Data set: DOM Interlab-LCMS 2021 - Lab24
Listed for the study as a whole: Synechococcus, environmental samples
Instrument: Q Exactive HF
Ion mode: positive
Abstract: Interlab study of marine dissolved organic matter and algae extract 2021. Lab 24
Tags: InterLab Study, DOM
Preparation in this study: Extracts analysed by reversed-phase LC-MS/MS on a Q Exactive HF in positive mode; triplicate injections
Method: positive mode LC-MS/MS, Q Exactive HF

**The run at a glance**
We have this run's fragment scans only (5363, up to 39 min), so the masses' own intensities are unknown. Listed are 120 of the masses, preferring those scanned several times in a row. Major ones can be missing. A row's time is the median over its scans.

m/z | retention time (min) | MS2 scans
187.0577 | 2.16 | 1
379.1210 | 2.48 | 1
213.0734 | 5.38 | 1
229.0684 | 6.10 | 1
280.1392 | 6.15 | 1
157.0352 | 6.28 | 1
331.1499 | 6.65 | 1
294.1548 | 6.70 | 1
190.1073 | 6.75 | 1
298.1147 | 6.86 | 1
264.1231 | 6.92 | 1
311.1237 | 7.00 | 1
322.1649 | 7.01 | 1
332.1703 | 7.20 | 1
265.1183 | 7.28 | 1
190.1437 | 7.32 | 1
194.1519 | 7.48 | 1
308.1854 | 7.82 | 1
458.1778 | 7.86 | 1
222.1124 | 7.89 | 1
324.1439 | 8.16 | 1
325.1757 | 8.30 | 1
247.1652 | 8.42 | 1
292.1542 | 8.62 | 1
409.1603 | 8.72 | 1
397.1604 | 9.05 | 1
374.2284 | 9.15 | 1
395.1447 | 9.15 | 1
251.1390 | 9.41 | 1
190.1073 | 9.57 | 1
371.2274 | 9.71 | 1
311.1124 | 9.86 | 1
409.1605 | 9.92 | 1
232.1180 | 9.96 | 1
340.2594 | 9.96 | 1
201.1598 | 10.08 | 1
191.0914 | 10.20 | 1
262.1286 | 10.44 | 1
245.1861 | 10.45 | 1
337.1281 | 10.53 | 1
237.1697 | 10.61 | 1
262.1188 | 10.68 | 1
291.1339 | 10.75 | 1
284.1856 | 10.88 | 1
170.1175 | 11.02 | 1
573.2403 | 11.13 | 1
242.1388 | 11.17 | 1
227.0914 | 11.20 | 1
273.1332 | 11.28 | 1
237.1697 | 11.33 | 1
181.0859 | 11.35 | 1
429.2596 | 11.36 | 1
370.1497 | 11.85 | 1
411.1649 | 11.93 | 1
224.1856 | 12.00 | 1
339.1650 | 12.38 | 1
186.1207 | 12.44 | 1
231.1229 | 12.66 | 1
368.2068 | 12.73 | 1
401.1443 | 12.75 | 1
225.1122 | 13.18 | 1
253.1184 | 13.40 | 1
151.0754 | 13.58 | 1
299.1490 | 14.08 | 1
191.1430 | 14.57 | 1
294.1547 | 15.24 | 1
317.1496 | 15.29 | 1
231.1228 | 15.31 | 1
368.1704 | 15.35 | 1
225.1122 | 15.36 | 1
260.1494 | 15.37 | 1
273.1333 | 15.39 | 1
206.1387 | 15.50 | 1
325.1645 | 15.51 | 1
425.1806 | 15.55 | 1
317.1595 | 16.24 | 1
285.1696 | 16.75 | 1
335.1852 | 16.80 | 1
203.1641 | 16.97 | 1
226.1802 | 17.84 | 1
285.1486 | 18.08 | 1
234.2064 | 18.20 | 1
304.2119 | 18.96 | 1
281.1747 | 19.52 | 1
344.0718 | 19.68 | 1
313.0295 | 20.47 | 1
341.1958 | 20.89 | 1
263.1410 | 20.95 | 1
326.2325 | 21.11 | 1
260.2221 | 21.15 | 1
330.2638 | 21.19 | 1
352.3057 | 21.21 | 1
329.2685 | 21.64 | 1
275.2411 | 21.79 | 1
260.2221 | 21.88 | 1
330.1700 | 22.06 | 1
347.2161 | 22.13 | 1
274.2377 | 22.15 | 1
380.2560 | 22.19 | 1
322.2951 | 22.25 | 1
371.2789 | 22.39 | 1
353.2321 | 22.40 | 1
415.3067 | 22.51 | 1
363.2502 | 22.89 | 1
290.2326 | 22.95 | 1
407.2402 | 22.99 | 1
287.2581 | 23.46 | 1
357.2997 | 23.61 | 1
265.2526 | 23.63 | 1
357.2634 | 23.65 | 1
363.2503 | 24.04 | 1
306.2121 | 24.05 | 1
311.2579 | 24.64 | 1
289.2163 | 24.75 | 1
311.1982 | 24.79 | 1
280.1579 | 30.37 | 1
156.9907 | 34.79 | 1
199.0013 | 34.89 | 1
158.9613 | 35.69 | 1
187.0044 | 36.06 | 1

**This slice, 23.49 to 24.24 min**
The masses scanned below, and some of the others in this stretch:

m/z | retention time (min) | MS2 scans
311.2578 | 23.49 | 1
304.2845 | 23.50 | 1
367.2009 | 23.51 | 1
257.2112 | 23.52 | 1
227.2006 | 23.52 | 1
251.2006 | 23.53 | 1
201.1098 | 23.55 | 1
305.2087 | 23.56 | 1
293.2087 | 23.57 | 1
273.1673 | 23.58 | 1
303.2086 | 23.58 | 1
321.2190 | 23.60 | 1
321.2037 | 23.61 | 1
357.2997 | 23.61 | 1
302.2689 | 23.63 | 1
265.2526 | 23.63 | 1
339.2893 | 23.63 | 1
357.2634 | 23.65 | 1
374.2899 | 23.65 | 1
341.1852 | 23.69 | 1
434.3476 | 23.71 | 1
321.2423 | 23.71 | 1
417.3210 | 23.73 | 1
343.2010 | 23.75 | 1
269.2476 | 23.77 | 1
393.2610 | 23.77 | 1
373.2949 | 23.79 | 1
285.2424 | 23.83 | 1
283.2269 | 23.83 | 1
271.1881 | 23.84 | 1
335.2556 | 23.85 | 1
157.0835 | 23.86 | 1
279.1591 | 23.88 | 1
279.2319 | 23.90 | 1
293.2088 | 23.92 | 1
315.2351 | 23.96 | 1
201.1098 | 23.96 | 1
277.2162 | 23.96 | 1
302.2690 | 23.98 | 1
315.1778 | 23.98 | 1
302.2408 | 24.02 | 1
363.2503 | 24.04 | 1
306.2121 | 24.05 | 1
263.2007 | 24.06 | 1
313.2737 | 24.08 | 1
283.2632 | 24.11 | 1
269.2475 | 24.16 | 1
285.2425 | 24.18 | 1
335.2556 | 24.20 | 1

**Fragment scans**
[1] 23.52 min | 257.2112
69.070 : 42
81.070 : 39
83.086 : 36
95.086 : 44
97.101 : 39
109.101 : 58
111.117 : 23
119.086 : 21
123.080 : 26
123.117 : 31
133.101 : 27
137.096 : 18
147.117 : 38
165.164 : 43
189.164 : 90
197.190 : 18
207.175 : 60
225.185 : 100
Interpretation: Ion formula C15H29O3+; adduct and structure open. (p = 1.00).
Assigned peaks: 69.070 C5H9+; 81.070 C6H9+; 83.086 C6H11+; 95.086 C7H11+; 97.101 C7H13+; 109.101 C8H13+; 111.117 C8H15+; 119.086 C9H11+; 123.080 C8H11O+; 123.117 C9H15+; 133.101 C10H13+; 137.096 C9H13O+; 165.164 C12H21+; 189.164 C14H21+; 197.190 C13H25O+; 207.175 C14H23O+; 225.185 C14H25O2+

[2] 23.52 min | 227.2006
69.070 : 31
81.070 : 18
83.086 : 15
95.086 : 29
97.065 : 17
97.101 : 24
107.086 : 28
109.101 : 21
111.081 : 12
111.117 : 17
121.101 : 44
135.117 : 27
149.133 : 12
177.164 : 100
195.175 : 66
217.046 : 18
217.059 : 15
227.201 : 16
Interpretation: Ion formula C14H27O2+; adduct and structure open. (p = 1.00).
Assigned peaks: 69.070 C5H9+; 81.070 C6H9+; 83.086 C6H11+; 95.086 C7H11+; 97.065 C6H9O+; 97.101 C7H13+; 107.086 C8H11+; 109.101 C8H13+; 111.081 C7H11O+; 111.117 C8H15+; 121.101 C9H13+; 149.133 C11H17+; 177.164 C13H21+; 195.175 C13H23O+; 227.201 precursor

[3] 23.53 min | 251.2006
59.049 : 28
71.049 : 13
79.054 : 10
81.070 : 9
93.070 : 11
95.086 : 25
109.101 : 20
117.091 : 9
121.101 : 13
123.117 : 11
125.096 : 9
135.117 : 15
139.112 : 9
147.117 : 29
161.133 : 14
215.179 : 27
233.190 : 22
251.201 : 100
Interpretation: Ion formula C16H27O2+; adduct and structure open. (p = 1.00).
Assigned peaks: 59.049 C3H7O+; 71.049 C4H7O+; 79.054 C6H7+; 81.070 C6H9+; 93.070 C7H9+; 95.086 C7H11+; 109.101 C8H13+; 117.091 C6H13O2+; 121.101 C9H13+; 123.117 C9H15+; 125.096 C8H13O+; 135.117 C10H15+; 139.112 C9H15O+; 147.117 C11H15+; 161.133 C12H17+; 215.179 C16H23+; 233.190 C16H25O+; 251.201 precursor

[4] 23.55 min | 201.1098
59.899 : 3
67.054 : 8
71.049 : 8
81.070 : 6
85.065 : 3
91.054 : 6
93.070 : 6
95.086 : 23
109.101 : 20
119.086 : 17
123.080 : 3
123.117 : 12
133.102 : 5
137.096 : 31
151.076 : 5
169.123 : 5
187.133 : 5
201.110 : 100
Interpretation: Tentative composition C8H18NaO4+. This spectrum alone may not be enough to confirm it. (p = 0.66).
Assigned peaks: 67.054 C5H7+; 71.049 C4H7O+; 81.070 C6H9+; 85.065 C5H9O+; 91.054 C7H7+; 93.070 C7H9+; 95.086 C7H11+; 109.101 C8H13+; 123.080 C8H11O+; 201.110 precursor
Ranked candidates for C8H18O4 [M+Na]+: 2-(2-(2-ethoxyethoxy)ethoxy)ethanol, COCCOCCOCCOC 0.13; not listed 0.87

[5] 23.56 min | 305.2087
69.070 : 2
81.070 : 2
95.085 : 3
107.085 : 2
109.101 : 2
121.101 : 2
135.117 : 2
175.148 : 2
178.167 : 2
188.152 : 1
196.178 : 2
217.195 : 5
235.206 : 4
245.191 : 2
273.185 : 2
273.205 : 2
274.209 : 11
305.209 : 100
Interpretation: Ion formula C17H30NaO3+; adduct and structure open. Another ion of the same compound would help confirm this. (p = 0.97).
Assigned peaks: 69.070 C5H9+; 81.070 C6H9+; 95.085 C7H11+; 107.085 C8H11+; 109.101 C8H13+; 121.101 C9H13+; 135.117 C10H15+; 175.148 C13H19+; 217.195 C16H25+; 235.206 C16H27O+; 305.209 precursor

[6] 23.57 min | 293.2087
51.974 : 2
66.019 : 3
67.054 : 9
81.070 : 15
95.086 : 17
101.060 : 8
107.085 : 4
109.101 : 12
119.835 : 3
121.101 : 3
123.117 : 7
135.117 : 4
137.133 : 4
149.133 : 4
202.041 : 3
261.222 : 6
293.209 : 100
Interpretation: Ion C16H30NaO3+, likely [M+Na]+ of C16H30O3; structure open. Another ion of the same compound would help confirm this. (p = 0.82).
Assigned peaks: 67.054 C5H7+; 81.070 C6H9+; 95.086 C7H11+; 101.060 C5H9O2+; 107.085 C8H11+; 109.101 C8H13+; 121.101 C9H13+; 123.117 C9H15+; 135.117 C10H15+; 137.133 C10H17+; 149.133 C11H17+; 293.209 precursor

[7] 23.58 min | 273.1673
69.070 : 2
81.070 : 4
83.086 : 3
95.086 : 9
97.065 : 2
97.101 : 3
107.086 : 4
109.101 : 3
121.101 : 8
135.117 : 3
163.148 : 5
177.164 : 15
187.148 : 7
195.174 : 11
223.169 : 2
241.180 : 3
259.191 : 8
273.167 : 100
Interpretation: By mass alone: 163.148 C12H19+, 135.117 C10H15+, 121.101 C9H13+, 109.101 C8H13+, 107.086 C8H11+, 97.101 C7H13+, 95.086 C7H11+, 83.086 C6H11+, 81.070 C6H9+, 69.070 C5H9+. Formula: undetermined. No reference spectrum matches.

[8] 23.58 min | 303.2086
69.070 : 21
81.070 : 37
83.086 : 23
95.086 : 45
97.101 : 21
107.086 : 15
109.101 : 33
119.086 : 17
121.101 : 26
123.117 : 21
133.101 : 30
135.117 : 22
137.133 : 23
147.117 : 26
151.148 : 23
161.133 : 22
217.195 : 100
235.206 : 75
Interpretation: Ion formula C18H32KO+; adduct and structure open. Another ion of the same compound would help confirm this. (p = 0.94).
Assigned peaks: 69.070 C5H9+; 81.070 C6H9+; 83.086 C6H11+; 95.086 C7H11+; 97.101 C7H13+; 107.086 C8H11+; 109.101 C8H13+; 119.086 C9H11+; 121.101 C9H13+; 123.117 C9H15+; 133.101 C10H13+; 135.117 C10H15+; 137.133 C10H17+; 147.117 C11H15+; 151.148 C11H19+; 161.133 C12H17+; 217.195 C16H25+; 235.206 C16H27O+

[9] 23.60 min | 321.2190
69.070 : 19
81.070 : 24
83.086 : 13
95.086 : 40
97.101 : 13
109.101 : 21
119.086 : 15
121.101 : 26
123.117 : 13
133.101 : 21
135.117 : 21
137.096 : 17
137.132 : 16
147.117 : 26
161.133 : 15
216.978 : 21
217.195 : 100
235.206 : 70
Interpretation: Tentative formulas, best first: C16H34O4P+ 0.68; C21H30NaO+ 0.08. If right, neutral C16H33O4P, [M+H]+. Under C16H34O4P+: assigned product ions: 235.206 C16H27O+, 217.195 C16H25+, 161.133 C12H17+, 147.117 C11H15+, 137.132 C10H17+, 137.096 C9H13O+, 135.117 C10H15+, 133.101 C10H13+, 123.117 C9H15+, 121.101 C9H13+, 119.086 C9H11+, 109.101 C8H13+, 97.101 C7H13+, 95.086 C7H11+, 83.086 C6H11+, 81.070 C6H9+, 69.070 C5H9+. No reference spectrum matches.

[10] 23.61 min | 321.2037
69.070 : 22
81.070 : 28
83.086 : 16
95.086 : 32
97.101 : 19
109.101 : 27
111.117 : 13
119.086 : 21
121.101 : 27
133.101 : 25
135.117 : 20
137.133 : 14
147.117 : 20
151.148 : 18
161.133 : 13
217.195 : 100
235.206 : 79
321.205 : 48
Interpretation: By mass alone: 151.148 C11H19+, 137.133 C10H17+, 135.117 C10H15+, 121.101 C9H13+, 119.086 C9H11+, 111.117 C8H15+, 109.101 C8H13+, 97.101 C7H13+, 95.086 C7H11+, 83.086 C6H11+, 81.070 C6H9+, 69.070 C5H9+. Tentative formulas, best first: C17H30NaO4+ 0.29. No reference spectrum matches.

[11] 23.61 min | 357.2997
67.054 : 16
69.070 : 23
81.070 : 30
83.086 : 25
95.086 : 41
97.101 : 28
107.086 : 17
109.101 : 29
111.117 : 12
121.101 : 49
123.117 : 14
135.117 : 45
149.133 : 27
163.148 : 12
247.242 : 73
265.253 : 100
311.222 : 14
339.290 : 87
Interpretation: C21H40O4, seen as [M+H]+: MG 18:1.
Assigned peaks: 67.054 C5H7+; 69.070 C5H9+; 81.070 C6H9+; 83.086 C6H11+; 95.086 C7H11+; 97.101 C7H13+; 107.086 C8H11+; 109.101 C8H13+; 111.117 C8H15+; 121.101 C9H13+; 123.117 C9H15+; 135.117 C10H15+; 149.133 C11H17+; 163.148 C12H19+; 247.242 C18H31+; 265.253 C18H33O+; 339.290 C21H39O3+

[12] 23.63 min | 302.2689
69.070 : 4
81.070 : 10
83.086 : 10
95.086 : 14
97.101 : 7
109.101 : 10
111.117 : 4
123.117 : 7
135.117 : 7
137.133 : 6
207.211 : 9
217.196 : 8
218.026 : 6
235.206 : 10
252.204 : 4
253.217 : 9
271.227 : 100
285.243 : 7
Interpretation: Ion formula C17H36NO3+; adduct and structure open. (p = 1.00).
Assigned peaks: 81.070 C6H9+; 83.086 C6H11+; 95.086 C7H11+; 97.101 C7H13+; 109.101 C8H13+; 123.117 C9H15+; 135.117 C10H15+; 137.133 C10H17+; 207.211 C15H27+; 217.196 C16H25+; 235.206 C16H27O+; 253.217 C16H29O2+; 271.227 C16H31O3+; 285.243 C17H33O3+

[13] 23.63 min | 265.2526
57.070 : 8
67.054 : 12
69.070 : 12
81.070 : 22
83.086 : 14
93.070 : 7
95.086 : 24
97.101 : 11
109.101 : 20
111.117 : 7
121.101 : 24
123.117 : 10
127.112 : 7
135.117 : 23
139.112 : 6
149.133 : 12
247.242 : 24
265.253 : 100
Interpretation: Ion formula C18H33O+; adduct and structure open. (p = 1.00). Likely class: Fatty Acyls.
Assigned peaks: 57.070 C4H9+; 67.054 C5H7+; 69.070 C5H9+; 81.070 C6H9+; 83.086 C6H11+; 93.070 C7H9+; 95.086 C7H11+; 97.101 C7H13+; 109.101 C8H13+; 111.117 C8H15+; 121.101 C9H13+; 123.117 C9H15+; 127.112 C8H15O+; 135.117 C10H15+; 139.112 C9H15O+; 149.133 C11H17+; 247.242 C18H31+; 265.253 precursor

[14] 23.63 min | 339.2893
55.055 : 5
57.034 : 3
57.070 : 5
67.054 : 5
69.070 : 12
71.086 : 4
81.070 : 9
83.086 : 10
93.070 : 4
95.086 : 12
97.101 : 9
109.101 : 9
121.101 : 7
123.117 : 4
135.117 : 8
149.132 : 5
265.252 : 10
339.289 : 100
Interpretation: Comes out with scan 11, and together they fit one molecule, C21H40O4, as [M+H]+ there and [M+H-H2O]+ here. So this ion is probably C21H39O3+.
Assigned peaks: 55.055 C4H7+; 57.034 C3H5O+; 57.070 C4H9+; 67.054 C5H7+; 69.070 C5H9+; 71.086 C5H11+; 81.070 C6H9+; 83.086 C6H11+; 93.070 C7H9+; 95.086 C7H11+; 97.101 C7H13+; 109.101 C8H13+; 121.101 C9H13+; 123.117 C9H15+; 135.117 C10H15+; 149.132 C11H17+; 265.252 C18H33O+; 339.289 precursor

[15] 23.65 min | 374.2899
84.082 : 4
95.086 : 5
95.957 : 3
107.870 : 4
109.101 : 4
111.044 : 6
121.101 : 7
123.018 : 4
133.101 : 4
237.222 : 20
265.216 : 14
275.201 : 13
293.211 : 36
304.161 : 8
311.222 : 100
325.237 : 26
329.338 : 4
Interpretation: Ion C20H40NO5+, likely [M+NH4]+ of C20H36O5; structure open. (p = 0.98).
Assigned peaks: 95.086 C7H11+; 111.044 C6H7O2+; 121.101 C9H13+; 133.101 C10H13+; 237.222 C16H29O+; 265.216 C17H29O2+; 275.201 C18H27O2+; 293.211 C18H29O3+; 311.222 C18H31O4+; 325.237 C19H33O4+

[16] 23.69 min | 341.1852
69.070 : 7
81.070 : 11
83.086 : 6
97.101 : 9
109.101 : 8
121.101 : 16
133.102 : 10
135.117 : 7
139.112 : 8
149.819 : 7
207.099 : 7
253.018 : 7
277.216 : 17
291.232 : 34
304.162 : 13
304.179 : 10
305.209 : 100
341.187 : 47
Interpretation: Mass differences fit HCl to 305.209. By mass alone: 139.112 C9H15O+, 135.117 C10H15+, 133.102 C10H13+, 121.101 C9H13+, 109.101 C8H13+, 97.101 C7H13+, 83.086 C6H11+, 81.070 C6H9+, 69.070 C5H9+. Formula: undetermined. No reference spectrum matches.

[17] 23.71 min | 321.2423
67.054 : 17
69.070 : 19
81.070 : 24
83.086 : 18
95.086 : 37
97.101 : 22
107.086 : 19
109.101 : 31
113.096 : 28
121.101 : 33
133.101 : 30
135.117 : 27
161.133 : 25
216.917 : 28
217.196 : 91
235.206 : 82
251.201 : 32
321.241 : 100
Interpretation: Tentative formulas, best first: C20H33O3+ 0.88. Under C20H33O3+: fragments: 251.201 C16H27O2+, 235.206 C16H27O+, 217.196 C16H25+, 161.133 C12H17+, 135.117 C10H15+, 133.101 C10H13+, 121.101 C9H13+, 113.096 C7H13O+, 109.101 C8H13+, 107.086 C8H11+, 97.101 C7H13+, 95.086 C7H11+, 83.086 C6H11+, 81.070 C6H9+, 69.070 C5H9+, 67.054 C5H7+. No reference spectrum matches.

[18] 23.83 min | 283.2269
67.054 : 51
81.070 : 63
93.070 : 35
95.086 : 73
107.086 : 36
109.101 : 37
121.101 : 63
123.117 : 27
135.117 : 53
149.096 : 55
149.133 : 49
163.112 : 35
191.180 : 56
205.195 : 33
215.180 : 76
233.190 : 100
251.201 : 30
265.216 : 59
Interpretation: Ion formula C17H31O3+; adduct and structure open. (p = 0.99).
Assigned peaks: 67.054 C5H7+; 81.070 C6H9+; 93.070 C7H9+; 95.086 C7H11+; 107.086 C8H11+; 109.101 C8H13+; 121.101 C9H13+; 123.117 C9H15+; 135.117 C10H15+; 149.096 C10H13O+; 149.133 C11H17+; 191.180 C14H23+; 205.195 C15H25+; 215.180 C16H23+; 233.190 C16H25O+; 251.201 C16H27O2+; 265.216 C17H29O2+

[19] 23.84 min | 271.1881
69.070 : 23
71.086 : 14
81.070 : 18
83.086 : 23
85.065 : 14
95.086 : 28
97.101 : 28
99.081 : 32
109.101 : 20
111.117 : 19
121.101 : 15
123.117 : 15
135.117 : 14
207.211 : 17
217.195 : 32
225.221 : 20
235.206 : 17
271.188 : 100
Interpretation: By mass alone: 71.086 C5H11+, 69.070 C5H9+. Formula: undetermined. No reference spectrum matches.

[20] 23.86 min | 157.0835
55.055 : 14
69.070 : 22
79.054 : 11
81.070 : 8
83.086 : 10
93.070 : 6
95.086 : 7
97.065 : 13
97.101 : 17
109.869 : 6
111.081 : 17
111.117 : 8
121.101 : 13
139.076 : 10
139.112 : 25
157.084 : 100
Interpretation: Tentative composition C6H14NaO3+. This scan alone may not settle the call.

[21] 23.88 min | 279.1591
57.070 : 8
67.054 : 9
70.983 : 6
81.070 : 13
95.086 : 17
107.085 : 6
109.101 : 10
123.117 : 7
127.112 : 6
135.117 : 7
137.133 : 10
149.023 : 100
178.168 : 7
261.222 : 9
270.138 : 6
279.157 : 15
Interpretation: Ion C16H23O4+, likely [M+H]+ of C16H22O4; structure open. (p = 0.97).
Assigned peaks: 57.070 C4H9+; 67.054 C5H7+; 81.070 C6H9+; 95.086 C7H11+; 107.085 C8H11+; 109.101 C8H13+; 123.117 C9H15+; 127.112 C8H15O+; 135.117 C10H15+; 137.133 C10H17+; 149.023 C8H5O3+; 279.157 precursor

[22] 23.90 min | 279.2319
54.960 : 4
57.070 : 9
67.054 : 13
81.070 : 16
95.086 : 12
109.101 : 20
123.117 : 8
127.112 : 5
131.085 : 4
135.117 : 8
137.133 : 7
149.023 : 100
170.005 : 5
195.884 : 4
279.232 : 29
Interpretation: Ion formula C18H31O2+; adduct and structure open.

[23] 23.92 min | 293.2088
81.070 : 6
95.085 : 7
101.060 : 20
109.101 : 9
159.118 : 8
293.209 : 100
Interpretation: Ion C16H30NaO3+, likely [M+Na]+ of C16H30O3; structure open. Another ion of the same compound would help confirm this. (p = 0.87).
Assigned peaks: 81.070 C6H9+; 95.085 C7H11+; 101.060 C5H9O2+; 109.101 C8H13+; 159.118 C12H15+; 293.209 precursor

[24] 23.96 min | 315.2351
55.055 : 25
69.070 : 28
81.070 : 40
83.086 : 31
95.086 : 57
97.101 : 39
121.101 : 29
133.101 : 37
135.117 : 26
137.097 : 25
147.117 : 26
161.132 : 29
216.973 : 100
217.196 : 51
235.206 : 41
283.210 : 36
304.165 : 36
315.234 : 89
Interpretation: Mass differences fit CH4O to 283.210. By mass alone: 97.101 C7H13+, 95.086 C7H11+, 83.086 C6H11+, 81.070 C6H9+, 69.070 C5H9+, 55.055 C4H7+. Formula: undetermined. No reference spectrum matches.

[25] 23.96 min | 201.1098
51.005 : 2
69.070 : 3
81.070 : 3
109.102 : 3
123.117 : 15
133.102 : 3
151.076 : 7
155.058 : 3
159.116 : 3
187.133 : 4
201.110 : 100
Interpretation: Tentative composition C8H18NaO4+. This spectrum alone may not be enough to confirm it.

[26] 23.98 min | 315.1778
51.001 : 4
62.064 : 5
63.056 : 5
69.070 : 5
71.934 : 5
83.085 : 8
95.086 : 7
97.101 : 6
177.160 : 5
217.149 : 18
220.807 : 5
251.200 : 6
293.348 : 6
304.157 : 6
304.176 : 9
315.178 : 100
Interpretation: By mass alone: 97.101 C7H13+, 95.086 C7H11+, 83.085 C6H11+, 69.070 C5H9+. Formula: undetermined. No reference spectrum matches.

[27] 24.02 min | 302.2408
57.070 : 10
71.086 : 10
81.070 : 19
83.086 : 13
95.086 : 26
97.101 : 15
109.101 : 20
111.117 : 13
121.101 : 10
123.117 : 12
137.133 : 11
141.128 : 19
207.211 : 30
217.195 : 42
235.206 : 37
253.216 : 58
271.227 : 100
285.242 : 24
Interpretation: By mass alone: 97.101 C7H13+, 95.086 C7H11+, 83.086 C6H11+, 81.070 C6H9+, 71.086 C5H11+, 57.070 C4H9+. Formula: undetermined. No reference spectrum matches.

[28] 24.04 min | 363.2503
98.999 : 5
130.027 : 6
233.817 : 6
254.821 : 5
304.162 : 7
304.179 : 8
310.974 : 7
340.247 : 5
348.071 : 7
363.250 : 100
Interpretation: Tentative composition C20H36NaO4+. This scan alone may not settle the call.

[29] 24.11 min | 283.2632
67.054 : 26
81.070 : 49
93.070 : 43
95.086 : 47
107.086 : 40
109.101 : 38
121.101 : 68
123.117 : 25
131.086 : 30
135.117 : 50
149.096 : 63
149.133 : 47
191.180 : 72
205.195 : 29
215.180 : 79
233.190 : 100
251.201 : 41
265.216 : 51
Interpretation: Ion C18H35O2+, likely [M+H]+ of C18H34O2; structure open. (p = 0.86).
Assigned peaks: 67.054 C5H7+; 81.070 C6H9+; 93.070 C7H9+; 95.086 C7H11+; 107.086 C8H11+; 109.101 C8H13+; 121.101 C9H13+; 123.117 C9H15+; 135.117 C10H15+; 149.133 C11H17+; 205.195 C15H25+

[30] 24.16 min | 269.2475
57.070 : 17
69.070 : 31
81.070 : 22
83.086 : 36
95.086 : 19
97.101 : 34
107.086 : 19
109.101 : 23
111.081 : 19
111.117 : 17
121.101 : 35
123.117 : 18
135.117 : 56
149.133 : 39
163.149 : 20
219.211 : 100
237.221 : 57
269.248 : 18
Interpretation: Ion formula C17H33O2+; adduct and structure open. (p = 1.00). Likely class: Fatty Acyls.
Assigned peaks: 57.070 C4H9+; 69.070 C5H9+; 81.070 C6H9+; 83.086 C6H11+; 95.086 C7H11+; 97.101 C7H13+; 107.086 C8H11+; 109.101 C8H13+; 111.081 C7H11O+; 111.117 C8H15+; 121.101 C9H13+; 123.117 C9H15+; 135.117 C10H15+; 219.211 C16H27+; 237.221 C16H29O+; 269.248 precursor
Ranked candidates for C17H34O3 [M+H-H2O]+: methyl 7-hydroxyhexadecanoate, CCCCCCCCCC(O)CCCCCC(=O)OC 0.07; methyl 10-hydroxyhexadecanoate, CCCCCCC(O)CCCCCCCCC(=O)OC 0.07; methyl 8-hydroxyhexadecanoate, CCCCCCCCC(O)CCCCCCC(=O)OC 0.06; methyl 6-hydroxyhexadecanoate, CCCCCCCCCCC(O)CCCCC(=O)OC 0.05; methyl 9-hydroxyhexadecanoate, CCCCCCCC(O)CCCCCCCC(=O)OC 0.03; not listed 0.72

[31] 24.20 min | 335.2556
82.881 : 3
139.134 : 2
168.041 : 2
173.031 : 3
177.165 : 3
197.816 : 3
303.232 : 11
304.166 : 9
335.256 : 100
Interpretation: Ion formula C19H36NaO3+; adduct and structure open. Another ion of the same compound would help confirm this.

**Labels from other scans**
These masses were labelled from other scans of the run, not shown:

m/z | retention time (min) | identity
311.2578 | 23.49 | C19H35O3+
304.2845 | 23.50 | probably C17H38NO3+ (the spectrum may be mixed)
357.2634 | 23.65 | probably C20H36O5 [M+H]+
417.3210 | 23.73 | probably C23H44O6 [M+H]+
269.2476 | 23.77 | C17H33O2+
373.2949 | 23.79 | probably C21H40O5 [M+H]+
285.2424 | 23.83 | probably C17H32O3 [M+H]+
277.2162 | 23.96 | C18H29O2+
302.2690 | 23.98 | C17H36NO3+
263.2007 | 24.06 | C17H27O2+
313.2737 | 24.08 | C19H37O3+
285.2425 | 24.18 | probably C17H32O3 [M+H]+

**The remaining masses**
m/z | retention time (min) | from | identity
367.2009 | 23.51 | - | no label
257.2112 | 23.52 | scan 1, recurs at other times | C15H29O3+ (perhaps background, or a peak's tail)
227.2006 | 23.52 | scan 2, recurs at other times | C14H27O2+ (perhaps background, or a peak's tail)
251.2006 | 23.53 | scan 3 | C16H27O2+
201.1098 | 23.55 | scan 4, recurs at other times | tentatively C8H18NaO4+ (perhaps background, or a peak's tail)
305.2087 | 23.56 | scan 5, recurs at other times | probably C17H30NaO3+ (perhaps background, or a peak's tail)
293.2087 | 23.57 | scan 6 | probably C16H30O3 [M+Na]+
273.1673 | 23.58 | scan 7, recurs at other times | no label (perhaps background, or a peak's tail)
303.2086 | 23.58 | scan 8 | probably C18H32KO+
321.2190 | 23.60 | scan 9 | no label
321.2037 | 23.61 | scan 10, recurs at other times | no label (perhaps background, or a peak's tail)
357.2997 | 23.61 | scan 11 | putatively MG 18:1, C21H40O4 [M+H]+
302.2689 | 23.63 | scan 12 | C17H36NO3+
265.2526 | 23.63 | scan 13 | C18H33O+
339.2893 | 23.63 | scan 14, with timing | probably [M+H-H2O]+ of the molecule that gives 357.2997 (putatively MG 18:1)
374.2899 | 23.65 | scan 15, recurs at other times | probably C20H36O5 [M+NH4]+ (perhaps background, or a peak's tail)
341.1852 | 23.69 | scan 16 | no label
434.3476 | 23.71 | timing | probably [M+NH4]+ of the molecule that gives 417.3210 (C23H44O6)
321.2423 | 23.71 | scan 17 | no label
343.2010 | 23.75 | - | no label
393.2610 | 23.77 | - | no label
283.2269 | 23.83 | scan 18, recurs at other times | C17H31O3+ (perhaps background, or a peak's tail)
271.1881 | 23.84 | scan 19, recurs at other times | no label (perhaps background, or a peak's tail)
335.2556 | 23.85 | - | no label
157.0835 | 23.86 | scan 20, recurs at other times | tentatively C6H14NaO3+ (perhaps background, or a peak's tail)
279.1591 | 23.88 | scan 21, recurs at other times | probably C16H22O4 [M+H]+ (perhaps background, or a peak's tail)
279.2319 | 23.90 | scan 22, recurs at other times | probably C18H31O2+ (perhaps background, or a peak's tail)
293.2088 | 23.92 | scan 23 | probably C16H30O3 [M+Na]+
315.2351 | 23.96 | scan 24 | no label
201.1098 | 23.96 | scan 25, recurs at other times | tentatively C8H18NaO4+ (perhaps background, or a peak's tail)
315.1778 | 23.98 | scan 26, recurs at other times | no label (perhaps background, or a peak's tail)
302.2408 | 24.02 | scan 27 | no label
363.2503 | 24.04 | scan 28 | tentatively C20H36NaO4+
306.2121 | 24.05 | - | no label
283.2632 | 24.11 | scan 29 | probably C18H34O2 [M+H]+
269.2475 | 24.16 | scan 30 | C17H33O2+
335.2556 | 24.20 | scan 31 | probably C19H36NaO3+

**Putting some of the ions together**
- At 23.61 min, 2 masses probably come from one molecule, putatively MG 18:1 (C21H40O4): 357.2997 [M+H]+ and 339.2893 [M+H-H2O]+.
- At 23.73 min, 2 masses probably come from one molecule, C23H44O6: 417.3210 [M+H]+ and 434.3476 [M+NH4]+.